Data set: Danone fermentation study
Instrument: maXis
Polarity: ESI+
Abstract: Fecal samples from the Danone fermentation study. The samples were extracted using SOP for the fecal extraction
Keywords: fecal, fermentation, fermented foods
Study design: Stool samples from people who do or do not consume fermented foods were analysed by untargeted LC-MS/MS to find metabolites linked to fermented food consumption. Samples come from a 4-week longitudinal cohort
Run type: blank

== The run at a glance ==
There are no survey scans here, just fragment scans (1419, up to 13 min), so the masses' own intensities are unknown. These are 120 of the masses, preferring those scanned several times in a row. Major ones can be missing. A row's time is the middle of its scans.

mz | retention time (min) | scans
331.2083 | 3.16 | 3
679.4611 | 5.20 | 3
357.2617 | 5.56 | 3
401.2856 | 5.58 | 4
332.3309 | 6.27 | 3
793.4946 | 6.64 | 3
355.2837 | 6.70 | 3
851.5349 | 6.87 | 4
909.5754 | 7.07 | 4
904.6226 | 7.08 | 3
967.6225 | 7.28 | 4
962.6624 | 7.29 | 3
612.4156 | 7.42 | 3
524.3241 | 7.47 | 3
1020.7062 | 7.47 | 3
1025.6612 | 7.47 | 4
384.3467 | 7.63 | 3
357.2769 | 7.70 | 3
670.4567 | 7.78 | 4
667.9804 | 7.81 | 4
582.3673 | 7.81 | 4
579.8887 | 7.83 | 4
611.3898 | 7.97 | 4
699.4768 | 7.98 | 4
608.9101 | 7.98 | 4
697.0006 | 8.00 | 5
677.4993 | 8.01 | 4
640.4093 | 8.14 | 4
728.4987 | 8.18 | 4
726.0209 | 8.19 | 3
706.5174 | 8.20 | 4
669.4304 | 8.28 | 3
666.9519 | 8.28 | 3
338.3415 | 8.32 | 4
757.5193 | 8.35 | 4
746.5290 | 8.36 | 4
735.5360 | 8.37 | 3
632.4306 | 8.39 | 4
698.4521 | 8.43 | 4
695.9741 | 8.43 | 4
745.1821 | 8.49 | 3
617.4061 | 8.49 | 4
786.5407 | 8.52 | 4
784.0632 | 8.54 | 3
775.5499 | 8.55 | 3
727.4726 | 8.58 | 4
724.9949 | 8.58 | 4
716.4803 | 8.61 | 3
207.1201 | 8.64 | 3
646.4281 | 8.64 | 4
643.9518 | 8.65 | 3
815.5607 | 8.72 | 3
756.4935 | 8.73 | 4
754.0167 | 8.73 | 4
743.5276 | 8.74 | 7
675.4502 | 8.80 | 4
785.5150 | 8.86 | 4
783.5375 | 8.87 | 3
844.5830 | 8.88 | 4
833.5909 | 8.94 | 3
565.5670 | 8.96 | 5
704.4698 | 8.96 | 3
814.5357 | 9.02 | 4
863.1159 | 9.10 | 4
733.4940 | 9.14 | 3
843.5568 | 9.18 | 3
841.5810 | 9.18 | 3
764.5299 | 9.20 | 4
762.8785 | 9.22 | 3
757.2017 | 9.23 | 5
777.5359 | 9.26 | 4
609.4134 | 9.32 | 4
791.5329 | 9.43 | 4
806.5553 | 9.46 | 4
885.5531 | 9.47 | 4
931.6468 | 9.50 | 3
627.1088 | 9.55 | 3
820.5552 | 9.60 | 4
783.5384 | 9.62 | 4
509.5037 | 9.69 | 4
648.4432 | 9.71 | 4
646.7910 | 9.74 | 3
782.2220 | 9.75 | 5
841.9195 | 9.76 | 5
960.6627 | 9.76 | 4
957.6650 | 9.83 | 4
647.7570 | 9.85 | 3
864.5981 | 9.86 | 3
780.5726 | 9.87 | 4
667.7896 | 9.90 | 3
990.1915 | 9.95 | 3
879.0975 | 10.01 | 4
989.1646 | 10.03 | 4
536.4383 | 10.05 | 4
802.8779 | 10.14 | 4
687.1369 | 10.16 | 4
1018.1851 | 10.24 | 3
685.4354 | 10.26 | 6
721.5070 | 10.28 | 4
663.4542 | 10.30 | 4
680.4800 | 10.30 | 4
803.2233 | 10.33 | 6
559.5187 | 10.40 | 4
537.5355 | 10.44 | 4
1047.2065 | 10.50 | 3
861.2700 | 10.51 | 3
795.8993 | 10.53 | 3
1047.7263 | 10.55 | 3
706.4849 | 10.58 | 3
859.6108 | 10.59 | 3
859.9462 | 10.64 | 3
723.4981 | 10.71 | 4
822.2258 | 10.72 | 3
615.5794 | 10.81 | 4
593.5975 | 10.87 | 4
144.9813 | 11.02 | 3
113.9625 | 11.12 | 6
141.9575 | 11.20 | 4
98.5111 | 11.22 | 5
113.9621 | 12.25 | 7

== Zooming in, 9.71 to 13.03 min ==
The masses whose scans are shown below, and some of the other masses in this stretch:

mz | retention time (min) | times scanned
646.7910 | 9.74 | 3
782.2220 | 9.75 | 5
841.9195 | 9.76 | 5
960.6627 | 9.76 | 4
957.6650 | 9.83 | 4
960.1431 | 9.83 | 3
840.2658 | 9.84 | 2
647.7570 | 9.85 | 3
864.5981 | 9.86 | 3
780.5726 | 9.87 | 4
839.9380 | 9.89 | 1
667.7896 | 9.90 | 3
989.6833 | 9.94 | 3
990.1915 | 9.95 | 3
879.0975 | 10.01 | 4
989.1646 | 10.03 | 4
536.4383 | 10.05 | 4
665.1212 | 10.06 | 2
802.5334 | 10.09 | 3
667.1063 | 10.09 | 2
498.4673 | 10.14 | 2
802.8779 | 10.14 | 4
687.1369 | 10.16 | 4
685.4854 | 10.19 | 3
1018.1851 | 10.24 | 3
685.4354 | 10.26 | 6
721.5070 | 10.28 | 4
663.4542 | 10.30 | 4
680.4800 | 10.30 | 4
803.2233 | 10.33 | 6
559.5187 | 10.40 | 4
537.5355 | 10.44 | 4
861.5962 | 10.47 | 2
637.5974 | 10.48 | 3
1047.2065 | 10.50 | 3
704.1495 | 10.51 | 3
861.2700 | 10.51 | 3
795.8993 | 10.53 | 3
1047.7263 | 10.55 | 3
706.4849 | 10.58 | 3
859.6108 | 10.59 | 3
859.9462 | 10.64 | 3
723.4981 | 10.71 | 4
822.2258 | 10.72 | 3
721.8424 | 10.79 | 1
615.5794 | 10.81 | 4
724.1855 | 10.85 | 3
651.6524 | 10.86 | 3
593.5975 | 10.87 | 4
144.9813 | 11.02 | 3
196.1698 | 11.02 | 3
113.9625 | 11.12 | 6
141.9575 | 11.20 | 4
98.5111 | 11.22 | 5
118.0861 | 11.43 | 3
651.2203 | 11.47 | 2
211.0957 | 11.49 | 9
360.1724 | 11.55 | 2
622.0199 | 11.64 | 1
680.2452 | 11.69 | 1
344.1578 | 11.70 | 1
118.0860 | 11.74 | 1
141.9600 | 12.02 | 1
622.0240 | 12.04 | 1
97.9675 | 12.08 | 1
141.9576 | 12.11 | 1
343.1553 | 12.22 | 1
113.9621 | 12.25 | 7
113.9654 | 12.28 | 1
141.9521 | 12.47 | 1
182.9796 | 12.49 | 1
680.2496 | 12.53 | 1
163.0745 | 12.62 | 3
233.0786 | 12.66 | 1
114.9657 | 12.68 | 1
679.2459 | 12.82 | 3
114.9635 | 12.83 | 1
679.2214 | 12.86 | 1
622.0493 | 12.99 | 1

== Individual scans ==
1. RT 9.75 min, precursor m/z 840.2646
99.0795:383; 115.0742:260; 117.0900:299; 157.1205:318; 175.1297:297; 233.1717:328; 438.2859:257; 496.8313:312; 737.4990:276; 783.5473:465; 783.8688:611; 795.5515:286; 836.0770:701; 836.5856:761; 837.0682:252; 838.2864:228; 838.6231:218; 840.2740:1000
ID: No confident match or formula.

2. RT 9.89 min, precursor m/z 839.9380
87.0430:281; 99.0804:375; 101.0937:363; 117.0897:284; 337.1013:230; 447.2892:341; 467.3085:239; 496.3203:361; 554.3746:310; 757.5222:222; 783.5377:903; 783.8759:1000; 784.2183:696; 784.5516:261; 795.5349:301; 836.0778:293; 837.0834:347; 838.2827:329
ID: Mass differences fit C4H8 to 783.8759. Small ions: 99.0804 C6H11O+.

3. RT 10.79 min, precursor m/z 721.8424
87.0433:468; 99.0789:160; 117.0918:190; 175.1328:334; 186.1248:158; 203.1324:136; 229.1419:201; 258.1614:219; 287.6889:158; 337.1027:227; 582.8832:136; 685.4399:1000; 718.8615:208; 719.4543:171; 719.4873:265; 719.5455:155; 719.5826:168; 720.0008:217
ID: Small ions: 117.0918 C6H13O2+, 87.0433 C4H7O2+.

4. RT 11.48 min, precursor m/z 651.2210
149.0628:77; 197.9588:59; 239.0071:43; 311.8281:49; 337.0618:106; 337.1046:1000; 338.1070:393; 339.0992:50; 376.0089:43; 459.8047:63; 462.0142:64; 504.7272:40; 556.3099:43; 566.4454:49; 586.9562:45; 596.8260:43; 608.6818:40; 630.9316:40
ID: Tentative composition C36H36NaO10+.

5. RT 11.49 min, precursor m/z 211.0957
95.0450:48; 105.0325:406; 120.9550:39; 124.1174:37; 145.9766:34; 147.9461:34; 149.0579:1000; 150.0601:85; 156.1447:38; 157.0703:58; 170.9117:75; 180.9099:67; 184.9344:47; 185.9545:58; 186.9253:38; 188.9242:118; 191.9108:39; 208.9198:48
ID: Ion formula C11H15O4+; adduct and structure open. A better scan would help confirm this. Much of the strong signal is not assigned to this ion.

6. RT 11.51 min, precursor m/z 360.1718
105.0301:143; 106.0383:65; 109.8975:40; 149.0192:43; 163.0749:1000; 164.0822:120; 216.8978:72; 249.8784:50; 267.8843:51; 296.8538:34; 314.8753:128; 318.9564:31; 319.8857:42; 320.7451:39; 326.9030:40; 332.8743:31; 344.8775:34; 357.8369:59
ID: Tentative composition C19H23FN3O3+.
Fragment ions: 163.0749 = C10H11O2+; 105.0301 = C2H5N2O3+

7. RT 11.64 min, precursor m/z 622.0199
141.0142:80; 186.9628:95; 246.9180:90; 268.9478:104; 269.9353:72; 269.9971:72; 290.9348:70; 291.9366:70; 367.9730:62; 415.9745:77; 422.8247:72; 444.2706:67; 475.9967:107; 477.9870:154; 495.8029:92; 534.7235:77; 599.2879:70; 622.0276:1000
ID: Likely inorganic or metal-containing ion.

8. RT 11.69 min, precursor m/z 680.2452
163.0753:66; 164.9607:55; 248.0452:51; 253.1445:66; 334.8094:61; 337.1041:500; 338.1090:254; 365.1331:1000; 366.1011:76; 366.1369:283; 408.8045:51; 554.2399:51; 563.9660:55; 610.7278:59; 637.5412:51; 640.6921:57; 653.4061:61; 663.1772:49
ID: Tentative composition C35H35N8O5S+. The selected precursor is its M+1 isotope peak.

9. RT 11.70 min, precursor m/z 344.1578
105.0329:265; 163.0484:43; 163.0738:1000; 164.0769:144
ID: Tentative composition C20H23O5+. The selected precursor is its M+1 isotope peak.

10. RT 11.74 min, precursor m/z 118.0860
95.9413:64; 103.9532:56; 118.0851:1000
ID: Tentative composition C5H12NO2+. A better scan would help confirm this.

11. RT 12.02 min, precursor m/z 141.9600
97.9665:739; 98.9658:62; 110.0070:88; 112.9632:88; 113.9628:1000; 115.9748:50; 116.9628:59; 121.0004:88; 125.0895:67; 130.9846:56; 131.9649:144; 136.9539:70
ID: Likely inorganic or metal-containing ion.

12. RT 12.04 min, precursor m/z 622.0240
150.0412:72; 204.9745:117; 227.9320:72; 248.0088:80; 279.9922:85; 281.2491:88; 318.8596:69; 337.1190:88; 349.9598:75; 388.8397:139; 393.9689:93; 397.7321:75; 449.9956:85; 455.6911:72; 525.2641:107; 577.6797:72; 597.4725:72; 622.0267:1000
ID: Likely inorganic or metal-containing ion.

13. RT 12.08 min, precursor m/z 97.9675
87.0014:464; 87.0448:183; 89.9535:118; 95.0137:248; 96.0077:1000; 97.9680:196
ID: No annotation.

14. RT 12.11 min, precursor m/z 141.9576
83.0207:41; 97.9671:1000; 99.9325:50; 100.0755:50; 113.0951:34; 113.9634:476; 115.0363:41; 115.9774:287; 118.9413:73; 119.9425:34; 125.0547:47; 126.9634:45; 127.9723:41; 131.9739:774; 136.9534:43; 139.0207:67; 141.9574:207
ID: Likely inorganic or metal-containing ion.

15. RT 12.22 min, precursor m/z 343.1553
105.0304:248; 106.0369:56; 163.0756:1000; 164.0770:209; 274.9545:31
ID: [M+H]+ of C20H22O5; probably Di(propylene glycol) dibenzoate, CC(COCC(C)OC(=O)c1ccccc1)OC(=O)c1ccccc1 or a near isomer. A better scan would help confirm this.
Fragment ions: 163.0756 = C10H11O2+
Candidates for C20H22O5 [M+H]+, with the chance of each: Di(propylene glycol) dibenzoate, CC(COCC(C)OC(=O)c1ccccc1)OC(=O)c1ccccc1 (0.35); 2-(2-benzoyloxypropoxy)propyl benzoate, CC(COC(=O)c1ccccc1)OCC(C)OC(=O)c1ccccc1 (0.08); 3-(3-benzoyloxypropoxy)propyl benzoate, O=C(OCCCOCCCOC(=O)c1ccccc1)c1ccccc1 (0.07); 2-(1-benzoyloxypropan-2-yloxy)propyl benzoate, CC(COC(=O)c1ccccc1)OC(C)COC(=O)c1ccccc1 (0.06); not listed (0.44)

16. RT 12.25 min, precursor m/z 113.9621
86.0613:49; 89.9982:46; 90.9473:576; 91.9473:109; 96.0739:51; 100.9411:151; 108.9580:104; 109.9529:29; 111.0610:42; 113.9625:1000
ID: Likely inorganic or metal-containing ion. A better scan would help confirm this.

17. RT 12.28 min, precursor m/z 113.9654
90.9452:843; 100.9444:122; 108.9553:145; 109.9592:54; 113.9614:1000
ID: Likely inorganic or metal-containing ion. A better scan would help confirm this.

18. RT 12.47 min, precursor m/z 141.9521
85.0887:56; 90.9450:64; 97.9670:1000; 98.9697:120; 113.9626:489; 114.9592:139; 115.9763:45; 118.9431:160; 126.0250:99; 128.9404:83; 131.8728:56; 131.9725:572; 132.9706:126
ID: Likely inorganic or metal-containing ion.

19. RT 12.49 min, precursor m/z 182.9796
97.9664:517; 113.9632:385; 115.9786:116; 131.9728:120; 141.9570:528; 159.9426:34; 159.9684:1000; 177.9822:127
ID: Likely inorganic or metal-containing ion.

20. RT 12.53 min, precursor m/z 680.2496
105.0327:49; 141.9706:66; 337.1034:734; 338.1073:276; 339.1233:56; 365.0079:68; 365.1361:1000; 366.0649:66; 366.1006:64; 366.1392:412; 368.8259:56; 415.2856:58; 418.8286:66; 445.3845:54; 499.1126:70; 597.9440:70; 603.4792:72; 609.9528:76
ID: Tentative composition C35H35N8O5S+. The selected precursor is its M+1 isotope peak.

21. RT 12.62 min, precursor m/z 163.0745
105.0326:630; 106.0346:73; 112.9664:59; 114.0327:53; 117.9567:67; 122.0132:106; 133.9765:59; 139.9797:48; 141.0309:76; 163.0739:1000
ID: Likely formula C10H10O2 ([M+H]+, ion C10H11O2+). A better scan would help confirm this.
Fragment ions: 163.0739 = precursor; 105.0326 = C7H5O+ (C3H6O lost)
Candidates for C10H10O2 [M+H]+, with the chance of each: Allyl benzoate, C=CCOC(=O)c1ccccc1 (0.11); Benzoylacetone, CC(=O)CC(=O)c1ccccc1 (0.09); 1-(7-methoxycyclohepta-1,3,4,6-tetraen-1-yl)ethanone, COC1=CC=C=CC=C1C(C)=O (0.06); [6-(2-methoxyethenyl)cyclohexa-2,4-dien-1-ylidene]methanone, COC=CC1C=CC=CC1=C=O (0.04); 1-hexa-1,3,5-triynoxybutan-2-ol, C#CC#CC#COCC(O)CC (0.04); not listed (0.66)

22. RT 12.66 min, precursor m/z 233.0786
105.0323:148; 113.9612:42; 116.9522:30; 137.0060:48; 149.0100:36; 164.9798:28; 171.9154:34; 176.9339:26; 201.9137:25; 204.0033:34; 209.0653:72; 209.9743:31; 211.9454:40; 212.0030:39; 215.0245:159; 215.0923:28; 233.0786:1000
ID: Tentative composition C11H14NaO4+. A better scan would help confirm this.

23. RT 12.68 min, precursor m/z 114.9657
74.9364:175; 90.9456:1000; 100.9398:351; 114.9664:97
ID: Likely inorganic or metal-containing ion.

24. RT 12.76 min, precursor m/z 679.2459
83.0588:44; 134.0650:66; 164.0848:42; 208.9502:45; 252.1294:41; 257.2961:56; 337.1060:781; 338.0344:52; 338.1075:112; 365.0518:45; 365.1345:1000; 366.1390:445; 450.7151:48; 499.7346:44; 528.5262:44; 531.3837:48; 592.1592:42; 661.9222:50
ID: Likely formula C35H34N8O5S ([M+H]+, ion C35H35N8O5S+). A better scan would help confirm this.
Fragment ions: 252.1294 = C7H18N5O5+; 164.0848 = C5H14N3OS+
Candidates for C35H34N8O5S [M+H]+, with the chance of each: [C-]#[N+]C(=Cc1cc2c(s1)-c1ccc(N(C)CCOC(=O)NCc3ccc(COc4nc(N)nc5nc[nH]c45)cc3)cc1C2(C)C)C(=O)OC (0.24); COC(=O)C(C#N)=Cc1cc2c(s1)-c1ccc(N(C)CCOC(=O)NCc3ccc(COc4nc(N)nc5nc[nH]c45)cc3)cc1C2(C)C (0.12); not listed (0.64)

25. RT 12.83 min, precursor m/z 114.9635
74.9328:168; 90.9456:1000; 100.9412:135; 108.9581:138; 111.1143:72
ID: Likely inorganic or metal-containing ion.

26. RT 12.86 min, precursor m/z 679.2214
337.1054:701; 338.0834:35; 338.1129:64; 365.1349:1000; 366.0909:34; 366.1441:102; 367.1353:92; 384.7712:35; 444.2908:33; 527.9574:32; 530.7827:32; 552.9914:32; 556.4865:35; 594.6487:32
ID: Formula candidates: C27H39N2O18+ 0.14.

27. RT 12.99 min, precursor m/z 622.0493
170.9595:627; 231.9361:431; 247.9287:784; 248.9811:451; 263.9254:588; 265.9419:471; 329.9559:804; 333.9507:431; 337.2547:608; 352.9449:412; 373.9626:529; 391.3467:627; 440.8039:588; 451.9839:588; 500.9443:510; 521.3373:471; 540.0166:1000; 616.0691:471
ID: Likely inorganic or metal-containing ion.

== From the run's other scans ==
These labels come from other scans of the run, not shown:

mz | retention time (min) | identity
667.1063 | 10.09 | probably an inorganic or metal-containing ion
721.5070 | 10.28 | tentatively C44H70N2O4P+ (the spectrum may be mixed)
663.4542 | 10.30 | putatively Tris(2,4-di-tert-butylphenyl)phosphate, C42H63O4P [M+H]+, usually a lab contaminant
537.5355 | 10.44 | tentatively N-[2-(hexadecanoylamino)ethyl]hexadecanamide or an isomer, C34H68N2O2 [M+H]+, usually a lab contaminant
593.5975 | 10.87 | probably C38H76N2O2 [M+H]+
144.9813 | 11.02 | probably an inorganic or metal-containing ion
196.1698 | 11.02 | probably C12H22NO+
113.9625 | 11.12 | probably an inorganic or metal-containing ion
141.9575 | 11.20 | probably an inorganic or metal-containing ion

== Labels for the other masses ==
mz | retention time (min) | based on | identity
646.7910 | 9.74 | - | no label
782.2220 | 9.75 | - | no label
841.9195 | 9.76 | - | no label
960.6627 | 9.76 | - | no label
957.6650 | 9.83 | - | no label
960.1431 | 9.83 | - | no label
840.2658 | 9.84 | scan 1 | no label
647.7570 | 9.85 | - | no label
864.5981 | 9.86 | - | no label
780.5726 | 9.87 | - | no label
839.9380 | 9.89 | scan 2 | no label
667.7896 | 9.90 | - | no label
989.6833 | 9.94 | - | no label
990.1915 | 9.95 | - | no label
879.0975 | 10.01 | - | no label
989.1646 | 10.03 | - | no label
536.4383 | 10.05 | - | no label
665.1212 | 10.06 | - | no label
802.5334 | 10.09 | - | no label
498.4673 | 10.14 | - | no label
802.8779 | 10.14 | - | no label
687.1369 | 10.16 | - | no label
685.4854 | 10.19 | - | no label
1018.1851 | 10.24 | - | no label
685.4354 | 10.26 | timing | probably [M+Na]+ of the molecule that gives 663.4542 (putatively Tris(2,4-di-tert-butylphenyl)phosphate), usually a lab contaminant
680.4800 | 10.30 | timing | probably [M+NH4]+ of the molecule that gives 663.4542 (putatively Tris(2,4-di-tert-butylphenyl)phosphate), usually a lab contaminant
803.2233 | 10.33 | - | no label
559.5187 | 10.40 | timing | probably [M+Na]+ of the molecule that gives 537.5355 (tentatively N-[2-(hexadecanoylamino)ethyl]hexadecanamide or an isomer), usually a lab contaminant
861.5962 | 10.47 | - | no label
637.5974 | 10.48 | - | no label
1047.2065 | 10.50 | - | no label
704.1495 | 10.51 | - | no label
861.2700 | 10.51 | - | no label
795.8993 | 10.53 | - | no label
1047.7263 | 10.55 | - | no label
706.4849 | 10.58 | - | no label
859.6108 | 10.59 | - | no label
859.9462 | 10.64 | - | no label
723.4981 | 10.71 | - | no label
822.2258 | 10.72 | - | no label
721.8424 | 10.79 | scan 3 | no label
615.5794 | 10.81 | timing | probably [M+Na]+ of the molecule that gives 593.5975 (C38H76N2O2)
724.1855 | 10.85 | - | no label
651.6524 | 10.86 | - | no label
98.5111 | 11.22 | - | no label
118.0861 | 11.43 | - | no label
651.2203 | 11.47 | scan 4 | tentatively C36H36NaO10+
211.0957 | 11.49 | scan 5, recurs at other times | probably C11H15O4+ (the spectrum may be mixed) (perhaps background, or a peak's tail)
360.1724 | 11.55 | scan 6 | tentatively C19H23FN3O3+
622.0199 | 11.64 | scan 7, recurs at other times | probably an inorganic or metal-containing ion (perhaps background, or a peak's tail)
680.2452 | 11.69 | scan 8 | perhaps an isotope peak of C35H35N8O5S+
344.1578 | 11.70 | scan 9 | perhaps an isotope peak of C20H23O5+
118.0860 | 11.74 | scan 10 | tentatively C5H12NO2+
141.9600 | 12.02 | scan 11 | probably an inorganic or metal-containing ion
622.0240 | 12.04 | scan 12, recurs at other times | probably an inorganic or metal-containing ion (perhaps background, or a peak's tail)
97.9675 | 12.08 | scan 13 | no label
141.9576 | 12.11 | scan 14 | probably an inorganic or metal-containing ion
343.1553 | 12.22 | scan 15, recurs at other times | likely Di(propylene glycol) dibenzoate or an isomer, C20H22O5 [M+H]+, usually a lab contaminant (perhaps background, or a peak's tail)
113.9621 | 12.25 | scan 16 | probably an inorganic or metal-containing ion
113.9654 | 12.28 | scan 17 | probably an inorganic or metal-containing ion
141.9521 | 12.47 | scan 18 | probably an inorganic or metal-containing ion
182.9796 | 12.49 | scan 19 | probably an inorganic or metal-containing ion
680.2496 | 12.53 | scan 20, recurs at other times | perhaps an isotope peak of C35H35N8O5S+ (perhaps background, or a peak's tail)
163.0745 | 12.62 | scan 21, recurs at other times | probably C10H10O2 [M+H]+ (perhaps background, or a peak's tail)
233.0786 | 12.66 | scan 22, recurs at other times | tentatively C11H14NaO4+ (perhaps background, or a peak's tail)
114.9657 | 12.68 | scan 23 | probably an inorganic or metal-containing ion
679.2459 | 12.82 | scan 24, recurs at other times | probably C35H34N8O5S [M+H]+ (perhaps background, or a peak's tail)
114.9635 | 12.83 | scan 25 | probably an inorganic or metal-containing ion
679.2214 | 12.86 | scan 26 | no label
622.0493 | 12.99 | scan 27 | probably an inorganic or metal-containing ion

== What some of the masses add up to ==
- At 10.30 min, 3 masses probably come from one molecule, putatively Tris(2,4-di-tert-butylphenyl)phosphate (C42H63O4P), usually a lab contaminant: 663.4542 [M+H]+, 685.4354 [M+Na]+ and 680.4800 [M+NH4]+.
- At 10.44 min, 2 masses probably come from one molecule, tentatively N-[2-(hexadecanoylamino)ethyl]hexadecanamide or an isomer (C34H68N2O2), usually a lab contaminant: 537.5355 [M+H]+ and 559.5187 [M+Na]+.
- At 10.87 min, 2 masses probably come from one molecule, C38H76N2O2: 593.5975 [M+H]+ and 615.5794 [M+Na]+.